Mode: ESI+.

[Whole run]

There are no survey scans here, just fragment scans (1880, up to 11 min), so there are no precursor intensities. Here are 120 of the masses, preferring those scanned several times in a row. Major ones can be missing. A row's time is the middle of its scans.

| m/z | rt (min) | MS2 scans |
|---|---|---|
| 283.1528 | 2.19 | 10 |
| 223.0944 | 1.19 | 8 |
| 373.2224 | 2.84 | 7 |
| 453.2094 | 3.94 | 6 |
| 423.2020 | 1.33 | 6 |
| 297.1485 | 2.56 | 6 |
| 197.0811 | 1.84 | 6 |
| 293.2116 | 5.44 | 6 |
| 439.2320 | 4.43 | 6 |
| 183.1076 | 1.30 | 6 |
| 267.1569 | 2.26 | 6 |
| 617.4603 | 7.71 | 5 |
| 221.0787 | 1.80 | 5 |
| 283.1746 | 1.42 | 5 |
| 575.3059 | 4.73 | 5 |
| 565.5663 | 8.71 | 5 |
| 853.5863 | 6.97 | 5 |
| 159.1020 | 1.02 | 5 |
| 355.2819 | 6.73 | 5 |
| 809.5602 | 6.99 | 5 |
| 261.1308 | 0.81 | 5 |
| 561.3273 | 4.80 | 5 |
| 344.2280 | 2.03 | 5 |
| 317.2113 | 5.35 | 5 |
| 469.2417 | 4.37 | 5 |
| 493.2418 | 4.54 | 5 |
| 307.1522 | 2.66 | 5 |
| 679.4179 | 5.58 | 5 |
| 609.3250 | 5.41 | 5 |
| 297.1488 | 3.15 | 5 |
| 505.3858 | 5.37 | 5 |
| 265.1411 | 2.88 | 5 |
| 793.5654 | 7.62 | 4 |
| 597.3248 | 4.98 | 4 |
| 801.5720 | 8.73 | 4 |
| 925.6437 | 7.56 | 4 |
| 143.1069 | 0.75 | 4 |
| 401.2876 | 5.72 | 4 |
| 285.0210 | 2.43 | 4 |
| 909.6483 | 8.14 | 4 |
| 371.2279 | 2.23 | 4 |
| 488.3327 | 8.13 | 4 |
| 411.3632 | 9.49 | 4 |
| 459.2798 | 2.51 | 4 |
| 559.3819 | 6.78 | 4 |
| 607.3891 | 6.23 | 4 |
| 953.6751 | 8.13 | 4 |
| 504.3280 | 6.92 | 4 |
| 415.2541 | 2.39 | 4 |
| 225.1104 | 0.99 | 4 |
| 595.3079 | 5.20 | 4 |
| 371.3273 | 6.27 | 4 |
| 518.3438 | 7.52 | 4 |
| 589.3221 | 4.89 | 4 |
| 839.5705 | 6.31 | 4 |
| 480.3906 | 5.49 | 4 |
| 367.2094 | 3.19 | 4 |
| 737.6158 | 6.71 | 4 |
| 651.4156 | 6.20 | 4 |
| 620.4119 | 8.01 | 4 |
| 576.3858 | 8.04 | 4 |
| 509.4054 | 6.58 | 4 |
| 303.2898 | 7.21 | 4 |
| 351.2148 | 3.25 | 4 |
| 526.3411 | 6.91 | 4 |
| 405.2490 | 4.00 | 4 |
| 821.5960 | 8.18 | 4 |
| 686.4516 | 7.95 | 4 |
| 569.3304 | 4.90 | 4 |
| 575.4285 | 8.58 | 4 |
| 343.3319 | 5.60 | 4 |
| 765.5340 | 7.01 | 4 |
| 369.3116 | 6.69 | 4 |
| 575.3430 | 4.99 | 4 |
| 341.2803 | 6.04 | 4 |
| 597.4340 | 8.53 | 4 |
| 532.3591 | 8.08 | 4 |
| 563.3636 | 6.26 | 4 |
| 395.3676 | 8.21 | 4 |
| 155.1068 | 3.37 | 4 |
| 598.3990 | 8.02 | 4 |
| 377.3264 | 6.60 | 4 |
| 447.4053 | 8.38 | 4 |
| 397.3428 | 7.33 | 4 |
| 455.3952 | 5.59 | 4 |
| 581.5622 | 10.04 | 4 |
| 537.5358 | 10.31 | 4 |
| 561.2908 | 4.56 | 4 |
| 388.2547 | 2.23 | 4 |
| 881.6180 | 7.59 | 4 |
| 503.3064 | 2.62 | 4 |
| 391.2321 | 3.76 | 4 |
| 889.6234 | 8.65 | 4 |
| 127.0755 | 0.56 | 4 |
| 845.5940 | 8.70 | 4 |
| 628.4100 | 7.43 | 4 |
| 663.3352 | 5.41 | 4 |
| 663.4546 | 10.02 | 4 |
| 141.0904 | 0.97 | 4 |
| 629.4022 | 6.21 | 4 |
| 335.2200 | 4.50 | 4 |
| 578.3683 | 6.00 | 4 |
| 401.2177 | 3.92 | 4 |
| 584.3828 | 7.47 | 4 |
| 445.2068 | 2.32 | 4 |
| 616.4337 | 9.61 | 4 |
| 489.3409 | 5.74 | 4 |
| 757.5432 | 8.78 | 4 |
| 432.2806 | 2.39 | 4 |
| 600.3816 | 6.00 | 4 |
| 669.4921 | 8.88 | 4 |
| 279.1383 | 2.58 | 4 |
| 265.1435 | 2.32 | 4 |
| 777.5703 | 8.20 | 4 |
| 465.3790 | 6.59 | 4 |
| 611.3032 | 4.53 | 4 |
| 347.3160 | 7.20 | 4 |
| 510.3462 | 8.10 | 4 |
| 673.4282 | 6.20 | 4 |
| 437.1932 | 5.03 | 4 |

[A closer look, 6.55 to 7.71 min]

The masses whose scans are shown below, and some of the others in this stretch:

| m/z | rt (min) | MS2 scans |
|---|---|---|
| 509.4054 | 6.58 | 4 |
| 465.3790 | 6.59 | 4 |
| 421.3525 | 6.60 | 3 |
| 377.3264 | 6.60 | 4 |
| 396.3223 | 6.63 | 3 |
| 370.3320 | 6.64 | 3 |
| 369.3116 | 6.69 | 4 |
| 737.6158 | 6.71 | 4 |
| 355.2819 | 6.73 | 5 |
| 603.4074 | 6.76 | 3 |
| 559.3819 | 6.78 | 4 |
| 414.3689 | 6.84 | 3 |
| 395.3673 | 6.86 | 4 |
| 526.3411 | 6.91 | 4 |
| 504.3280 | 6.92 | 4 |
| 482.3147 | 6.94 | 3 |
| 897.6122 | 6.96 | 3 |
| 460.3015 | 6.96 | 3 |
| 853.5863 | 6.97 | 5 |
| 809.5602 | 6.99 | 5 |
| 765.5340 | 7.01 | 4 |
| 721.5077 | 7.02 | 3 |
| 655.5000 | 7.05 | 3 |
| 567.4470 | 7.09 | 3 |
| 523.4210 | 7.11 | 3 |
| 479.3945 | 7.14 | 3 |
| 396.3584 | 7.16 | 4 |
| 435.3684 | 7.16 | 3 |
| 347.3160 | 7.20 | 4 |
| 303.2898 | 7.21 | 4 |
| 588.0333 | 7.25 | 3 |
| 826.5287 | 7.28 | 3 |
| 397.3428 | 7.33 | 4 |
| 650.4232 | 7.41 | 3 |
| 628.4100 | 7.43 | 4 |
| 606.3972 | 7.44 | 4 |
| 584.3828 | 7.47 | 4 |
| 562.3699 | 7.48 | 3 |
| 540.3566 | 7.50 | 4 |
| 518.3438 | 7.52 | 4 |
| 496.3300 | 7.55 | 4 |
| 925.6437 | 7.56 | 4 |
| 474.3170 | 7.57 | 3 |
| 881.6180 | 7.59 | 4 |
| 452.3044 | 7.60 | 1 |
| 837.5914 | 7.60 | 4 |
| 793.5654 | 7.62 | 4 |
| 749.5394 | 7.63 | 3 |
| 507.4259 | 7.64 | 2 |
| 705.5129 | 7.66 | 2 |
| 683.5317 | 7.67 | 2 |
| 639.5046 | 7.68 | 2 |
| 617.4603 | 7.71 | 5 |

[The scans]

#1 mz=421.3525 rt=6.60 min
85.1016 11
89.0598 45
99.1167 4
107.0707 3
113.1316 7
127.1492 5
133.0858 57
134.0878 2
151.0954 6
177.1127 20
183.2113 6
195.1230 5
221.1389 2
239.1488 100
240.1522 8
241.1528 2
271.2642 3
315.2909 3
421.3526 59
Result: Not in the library, but it fragments like Laureth-5 (CCCCCCCCCCCCOCCOCCOCCOCCOCCO) offset by +14.0157 = +CH2. So [M+H]+ of C23H48O6. Most simply one more CH2 (methylated form or homolog), position undetermined. The scaffold is a hypothesis.
Peaks:
m/z 85.1016 C6H13+
m/z 99.1167 C7H15+
m/z 113.1316 C8H17+
m/z 151.0954 C6H15O4+
m/z 183.2113 C13H27+
m/z 195.1230 C8H19O5+
m/z 239.1488 C10H23O6+
m/z 421.3526 precursor

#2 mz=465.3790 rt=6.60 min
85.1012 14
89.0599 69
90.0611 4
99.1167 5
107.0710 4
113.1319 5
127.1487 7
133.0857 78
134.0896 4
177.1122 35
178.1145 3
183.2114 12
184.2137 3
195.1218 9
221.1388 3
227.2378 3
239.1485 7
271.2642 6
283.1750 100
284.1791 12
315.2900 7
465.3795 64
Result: Ion C25H53O7+, likely [M+H]+ of C25H52O7; structure open.
Peaks:
m/z 85.1012 C6H13+
m/z 99.1167 C7H15+
m/z 113.1319 C8H17+
m/z 127.1487 C9H19+
m/z 195.1218 C8H19O5+
m/z 239.1485 C10H23O6+
m/z 283.1750 C12H27O7+
m/z 315.2900 C19H39O3+
m/z 465.3795 precursor
Candidates for C25H52O7 [M+H]+, with the chance of each:
CCCCCCCCCCCCCOCCOCCOCCOCCOCCOCCO: 0.34
CC(C)CCCCCCCCCCOCCOCCOCCOCCOCCOCCO: 0.13
something else: 0.53

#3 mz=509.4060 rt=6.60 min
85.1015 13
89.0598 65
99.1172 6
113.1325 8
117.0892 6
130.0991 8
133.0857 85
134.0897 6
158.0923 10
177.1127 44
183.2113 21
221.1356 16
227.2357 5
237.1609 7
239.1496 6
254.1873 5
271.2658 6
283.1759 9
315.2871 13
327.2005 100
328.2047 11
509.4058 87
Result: Ion C27H57O8+, likely [M+H]+ of C27H56O8; structure open.
Peaks:
m/z 85.1015 C6H13+
m/z 99.1172 C7H15+
m/z 113.1325 C8H17+
m/z 183.2113 C13H27+
m/z 227.2357 C15H31O+
m/z 239.1496 C10H23O6+
m/z 283.1759 C12H27O7+
m/z 327.2005 C14H31O8+
m/z 509.4058 precursor
Candidates for C27H56O8 [M+H]+, with the chance of each:
CCCCCCCCCCCCCOCCOCCOCCOCCOCCOCCOCCO: 0.27
CC(C)CCCCCCCCCCOCCOCCOCCOCCOCCOCCOCCO: 0.11
something else: 0.62

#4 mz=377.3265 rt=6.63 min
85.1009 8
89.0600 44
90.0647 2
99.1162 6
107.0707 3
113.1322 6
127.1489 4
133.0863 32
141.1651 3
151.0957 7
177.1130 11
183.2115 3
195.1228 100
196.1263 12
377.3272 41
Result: Ion formula C21H45O5+; adduct and structure open. Class: Organooxygen compounds.
Peaks:
m/z 85.1009 C6H13+
m/z 99.1162 C7H15+
m/z 113.1322 C8H17+
m/z 151.0957 C6H15O4+
m/z 195.1228 C8H19O5+
m/z 377.3272 precursor

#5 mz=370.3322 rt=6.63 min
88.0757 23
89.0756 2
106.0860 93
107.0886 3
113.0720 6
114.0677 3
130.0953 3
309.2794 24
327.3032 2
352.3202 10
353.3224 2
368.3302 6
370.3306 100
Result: [M+H]+ of C22H43NO3. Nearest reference: FA 18:1 amide of diethanolamine; the fit is partial.
Peaks:
m/z 88.0757 C4H10NO+
m/z 106.0860 C4H12NO2+
m/z 309.2794 C20H37O2+ loss of C2H7NO
m/z 352.3202 C22H42NO2+ loss of H2O
m/z 370.3306 precursor

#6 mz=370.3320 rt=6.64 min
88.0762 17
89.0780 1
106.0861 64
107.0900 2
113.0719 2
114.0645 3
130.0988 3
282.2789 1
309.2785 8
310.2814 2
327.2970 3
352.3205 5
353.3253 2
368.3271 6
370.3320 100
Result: Level 3: C22H43NO3 | [M+H]+ | FA 18:1 amide of diethanolamine or isomer.
Peaks:
m/z 88.0762 C4H10NO+
m/z 106.0861 C4H12NO2+
m/z 309.2785 C20H37O2+ loss of C2H7NO
m/z 352.3205 C22H42NO2+ loss of H2O

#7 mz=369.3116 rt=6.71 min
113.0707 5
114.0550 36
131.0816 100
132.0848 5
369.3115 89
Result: Best ion formula, uncertain: C21H41N2O3+.
Peaks:
m/z 113.0707 C5H9N2O+
m/z 114.0550 C5H8NO2+
m/z 131.0816 C5H11N2O2+
m/z 369.3115 precursor

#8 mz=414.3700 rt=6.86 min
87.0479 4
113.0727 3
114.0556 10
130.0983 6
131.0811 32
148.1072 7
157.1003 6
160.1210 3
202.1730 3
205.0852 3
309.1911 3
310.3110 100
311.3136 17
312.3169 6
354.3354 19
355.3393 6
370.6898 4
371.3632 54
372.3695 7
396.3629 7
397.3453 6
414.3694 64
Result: Ion C23H48N3O3+, likely [M+H]+ of C23H47N3O3; structure open.
Peaks:
m/z 114.0556 C5H8NO2+
m/z 131.0811 C5H11N2O2+
m/z 148.1072 C5H14N3O2+
m/z 157.1003 C12H13+
m/z 310.3110 C20H40NO+
m/z 354.3354 C22H44NO2+ loss of CH4N2O
m/z 371.3632 C22H47N2O2+ loss of HNCO
m/z 414.3694 precursor
Candidates for C23H47N3O3 [M+H]+, with the chance of each:
N-[2-[carbamoyl(2-hydroxyethyl)amino]ethyl]octadecanamide, CCCCCCCCCCCCCCCCCC(=O)NCCN(CCO)C(N)=O: 0.48
something else: 0.52

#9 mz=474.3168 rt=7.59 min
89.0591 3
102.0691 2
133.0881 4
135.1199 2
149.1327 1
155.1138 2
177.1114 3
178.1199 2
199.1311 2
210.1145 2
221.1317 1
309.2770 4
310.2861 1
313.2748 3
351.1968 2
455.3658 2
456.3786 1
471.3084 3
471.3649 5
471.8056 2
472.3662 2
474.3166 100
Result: By mass alone: 149.1327 C11H17+, 89.0591 C4H9O2+.

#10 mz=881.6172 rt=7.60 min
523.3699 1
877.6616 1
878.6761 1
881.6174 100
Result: Best ion formula, uncertain: C44H90NaO15+. Another ion of the same compound would help confirm this.

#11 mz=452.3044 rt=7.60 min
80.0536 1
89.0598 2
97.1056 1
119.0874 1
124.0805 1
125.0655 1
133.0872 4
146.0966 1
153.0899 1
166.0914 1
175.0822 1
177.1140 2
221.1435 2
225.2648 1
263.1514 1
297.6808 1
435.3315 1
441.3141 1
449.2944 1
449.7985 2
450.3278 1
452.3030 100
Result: By mass alone: 146.0966 C10H12N+, 89.0598 C4H9O2+.

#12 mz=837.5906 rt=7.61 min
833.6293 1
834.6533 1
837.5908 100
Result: Best ion formula, uncertain: C42H86NaO14+. Another ion of the same compound would help confirm this.

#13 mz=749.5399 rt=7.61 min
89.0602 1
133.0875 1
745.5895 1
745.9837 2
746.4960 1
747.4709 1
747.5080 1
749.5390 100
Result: Best ion formula, uncertain: C38H78NaO12+. Another ion of the same compound would help confirm this.

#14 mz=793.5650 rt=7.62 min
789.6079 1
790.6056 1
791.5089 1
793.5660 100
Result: Best ion formula, uncertain: C40H82NaO13+. Another ion of the same compound would help confirm this.

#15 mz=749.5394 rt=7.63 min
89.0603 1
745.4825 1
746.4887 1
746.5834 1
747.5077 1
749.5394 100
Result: Best ion formula, uncertain: C38H78NaO12+. Another ion of the same compound would help confirm this.

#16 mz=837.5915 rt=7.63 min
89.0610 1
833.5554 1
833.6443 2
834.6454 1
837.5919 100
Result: Best ion formula, uncertain: C42H86NaO14+. Another ion of the same compound would help confirm this.

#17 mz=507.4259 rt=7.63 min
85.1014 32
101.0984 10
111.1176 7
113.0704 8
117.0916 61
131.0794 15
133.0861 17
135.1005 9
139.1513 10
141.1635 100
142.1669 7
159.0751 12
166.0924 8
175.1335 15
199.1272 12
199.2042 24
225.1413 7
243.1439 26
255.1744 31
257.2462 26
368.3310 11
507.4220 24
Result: Ion C28H59O7+, likely [M+H]+ of C28H58O7; structure open. A better scan would help confirm this.
Peaks:
m/z 85.1014 C6H13+
m/z 111.1176 C8H15+
m/z 117.0916 C6H13O2+
m/z 135.1005 C6H15O3+
m/z 141.1635 C10H21+
m/z 175.1335 C9H19O3+
m/z 257.2462 C16H33O2+
m/z 507.4220 precursor
Candidates for C28H58O7 [M+H]+, with the chance of each:
CCCCCCCCCCOCC(C)OCC(C)OCC(C)OCC(C)OCC(C)OCC(C)O (in silico): 0.10
something else: 0.90

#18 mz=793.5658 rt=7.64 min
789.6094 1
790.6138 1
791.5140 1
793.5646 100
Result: Best ion formula, uncertain: C40H82NaO13+. Another ion of the same compound would help confirm this.

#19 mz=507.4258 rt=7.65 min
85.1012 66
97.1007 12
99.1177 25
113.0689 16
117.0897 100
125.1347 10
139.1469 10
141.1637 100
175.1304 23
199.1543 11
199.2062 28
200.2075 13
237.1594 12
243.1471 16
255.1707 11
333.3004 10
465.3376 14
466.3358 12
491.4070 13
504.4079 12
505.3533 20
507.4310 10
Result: Best ion formula, uncertain: C28H59O7+. A better scan would help confirm this.

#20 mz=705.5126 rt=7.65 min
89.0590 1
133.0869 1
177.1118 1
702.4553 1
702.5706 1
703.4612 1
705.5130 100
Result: Best ion formula, uncertain: C36H74NaO11+. Another ion of the same compound would help confirm this.

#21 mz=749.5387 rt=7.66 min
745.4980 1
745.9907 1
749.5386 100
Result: Best ion formula, uncertain: C38H78NaO12+. Another ion of the same compound would help confirm this.

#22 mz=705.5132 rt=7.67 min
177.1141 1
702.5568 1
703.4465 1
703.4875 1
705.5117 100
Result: Best ion formula, uncertain: C36H74NaO11+. Another ion of the same compound would help confirm this.

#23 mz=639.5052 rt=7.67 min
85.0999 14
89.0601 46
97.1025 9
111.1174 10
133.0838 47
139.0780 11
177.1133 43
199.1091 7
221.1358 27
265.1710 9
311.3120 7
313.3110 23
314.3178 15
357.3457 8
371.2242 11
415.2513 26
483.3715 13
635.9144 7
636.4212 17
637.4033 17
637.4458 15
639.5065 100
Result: Best ion formula, uncertain: C34H71O10+.

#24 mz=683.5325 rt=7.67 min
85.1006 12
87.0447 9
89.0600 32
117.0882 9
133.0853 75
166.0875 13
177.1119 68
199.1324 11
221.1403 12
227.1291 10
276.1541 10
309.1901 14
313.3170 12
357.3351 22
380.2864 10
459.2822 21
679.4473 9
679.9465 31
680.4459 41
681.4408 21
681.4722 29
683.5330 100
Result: Best ion formula, uncertain: C36H75O11+. A better scan would help confirm this.
Peaks:
m/z 85.1006 C6H13+
m/z 87.0447 C4H7O2+
m/z 89.0600 C4H9O2+
m/z 133.0853 C6H13O3+
m/z 177.1119 C8H17O4+
m/z 199.1324 C11H19O3+
m/z 309.1901 C14H29O7+
m/z 357.3351 C22H45O3+
m/z 683.5330 precursor
Candidates for C36H74O11 [M+H]+, with the chance of each:
CCCCCCCCCCCCCCCCOCCOCCOCCOCCOCCOCCOCCOCCOCCOCCO: 0.24
something else: 0.76

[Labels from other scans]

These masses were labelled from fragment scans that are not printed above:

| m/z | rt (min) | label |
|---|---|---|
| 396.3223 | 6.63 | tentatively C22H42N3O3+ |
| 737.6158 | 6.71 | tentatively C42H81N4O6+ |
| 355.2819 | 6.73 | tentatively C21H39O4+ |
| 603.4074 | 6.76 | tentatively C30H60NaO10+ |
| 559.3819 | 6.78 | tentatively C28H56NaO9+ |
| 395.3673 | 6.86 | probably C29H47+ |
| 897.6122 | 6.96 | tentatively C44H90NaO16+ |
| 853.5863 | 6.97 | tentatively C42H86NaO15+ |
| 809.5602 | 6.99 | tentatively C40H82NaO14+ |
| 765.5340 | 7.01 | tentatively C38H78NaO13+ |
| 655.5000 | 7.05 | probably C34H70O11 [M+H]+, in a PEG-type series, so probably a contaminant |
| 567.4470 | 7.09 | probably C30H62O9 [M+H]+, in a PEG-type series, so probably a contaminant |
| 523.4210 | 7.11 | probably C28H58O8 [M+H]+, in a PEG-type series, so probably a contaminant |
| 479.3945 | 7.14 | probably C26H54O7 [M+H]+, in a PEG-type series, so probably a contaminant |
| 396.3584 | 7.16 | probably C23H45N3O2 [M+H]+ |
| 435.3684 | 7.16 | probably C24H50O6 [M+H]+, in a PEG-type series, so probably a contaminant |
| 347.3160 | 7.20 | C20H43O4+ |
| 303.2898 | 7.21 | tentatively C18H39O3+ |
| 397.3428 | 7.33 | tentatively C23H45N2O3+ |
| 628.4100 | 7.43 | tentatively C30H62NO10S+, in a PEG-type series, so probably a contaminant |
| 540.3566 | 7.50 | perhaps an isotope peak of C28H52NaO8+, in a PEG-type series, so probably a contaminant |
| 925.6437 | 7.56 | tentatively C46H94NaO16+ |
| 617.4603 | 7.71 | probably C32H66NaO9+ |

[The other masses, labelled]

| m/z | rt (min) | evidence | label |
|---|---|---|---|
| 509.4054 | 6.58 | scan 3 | probably C27H56O8 [M+H]+, in a PEG-type series, so probably a contaminant |
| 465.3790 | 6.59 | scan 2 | probably C25H52O7 [M+H]+, in a PEG-type series, so probably a contaminant |
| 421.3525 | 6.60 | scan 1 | probably C23H48O6 [M+H]+, in a PEG-type series, so probably a contaminant |
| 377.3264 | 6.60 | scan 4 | C21H45O5+, in a PEG-type series, so probably a contaminant |
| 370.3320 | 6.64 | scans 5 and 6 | tentatively FA 18:1 amide of diethanolamine or an isomer, C22H43NO3 [M+H]+, usually a lab contaminant |
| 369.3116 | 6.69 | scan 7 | tentatively C21H41N2O3+ |
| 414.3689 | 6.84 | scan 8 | probably C23H47N3O3 [M+H]+ |
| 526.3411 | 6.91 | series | likely an ethoxylated polymer, one of a series with steps of C2H4O |
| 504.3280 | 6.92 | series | likely an ethoxylated polymer, one of a series with steps of C2H4O |
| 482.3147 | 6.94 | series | likely an ethoxylated polymer, one of a series with steps of C2H4O |
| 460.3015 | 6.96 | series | likely an ethoxylated polymer, one of a series with steps of C2H4O |
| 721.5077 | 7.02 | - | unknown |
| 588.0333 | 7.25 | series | likely an ethoxylated polymer, one of a series with steps of C2H4O |
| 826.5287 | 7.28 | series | likely an ethoxylated polymer, one of a series with steps of C2H4O |
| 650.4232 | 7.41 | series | likely an ethoxylated polymer, one of a series with steps of C2H4O |
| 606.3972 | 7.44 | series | likely an ethoxylated polymer, one of a series with steps of C2H4O |
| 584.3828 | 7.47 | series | likely an ethoxylated polymer, one of a series with steps of C2H4O |
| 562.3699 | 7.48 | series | likely an ethoxylated polymer, one of a series with steps of C2H4O |
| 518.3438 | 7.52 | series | likely an ethoxylated polymer, one of a series with steps of C2H4O |
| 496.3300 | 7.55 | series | likely an ethoxylated polymer, one of a series with steps of C2H4O |
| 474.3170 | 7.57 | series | likely an ethoxylated polymer, one of a series with steps of C2H4O |
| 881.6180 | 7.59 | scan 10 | tentatively C44H90NaO15+ |
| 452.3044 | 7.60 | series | likely an ethoxylated polymer, one of a series with steps of C2H4O |
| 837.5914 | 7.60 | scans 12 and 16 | tentatively C42H86NaO14+ |
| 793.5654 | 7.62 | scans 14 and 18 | tentatively C40H82NaO13+ |
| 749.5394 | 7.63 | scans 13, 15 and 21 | tentatively C38H78NaO12+ |
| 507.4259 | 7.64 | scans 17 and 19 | probably C28H58O7 [M+H]+ |
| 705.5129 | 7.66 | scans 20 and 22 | tentatively C36H74NaO11+ |
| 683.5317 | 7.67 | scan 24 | tentatively C36H75O11+ |
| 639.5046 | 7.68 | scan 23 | tentatively C34H71O10+ |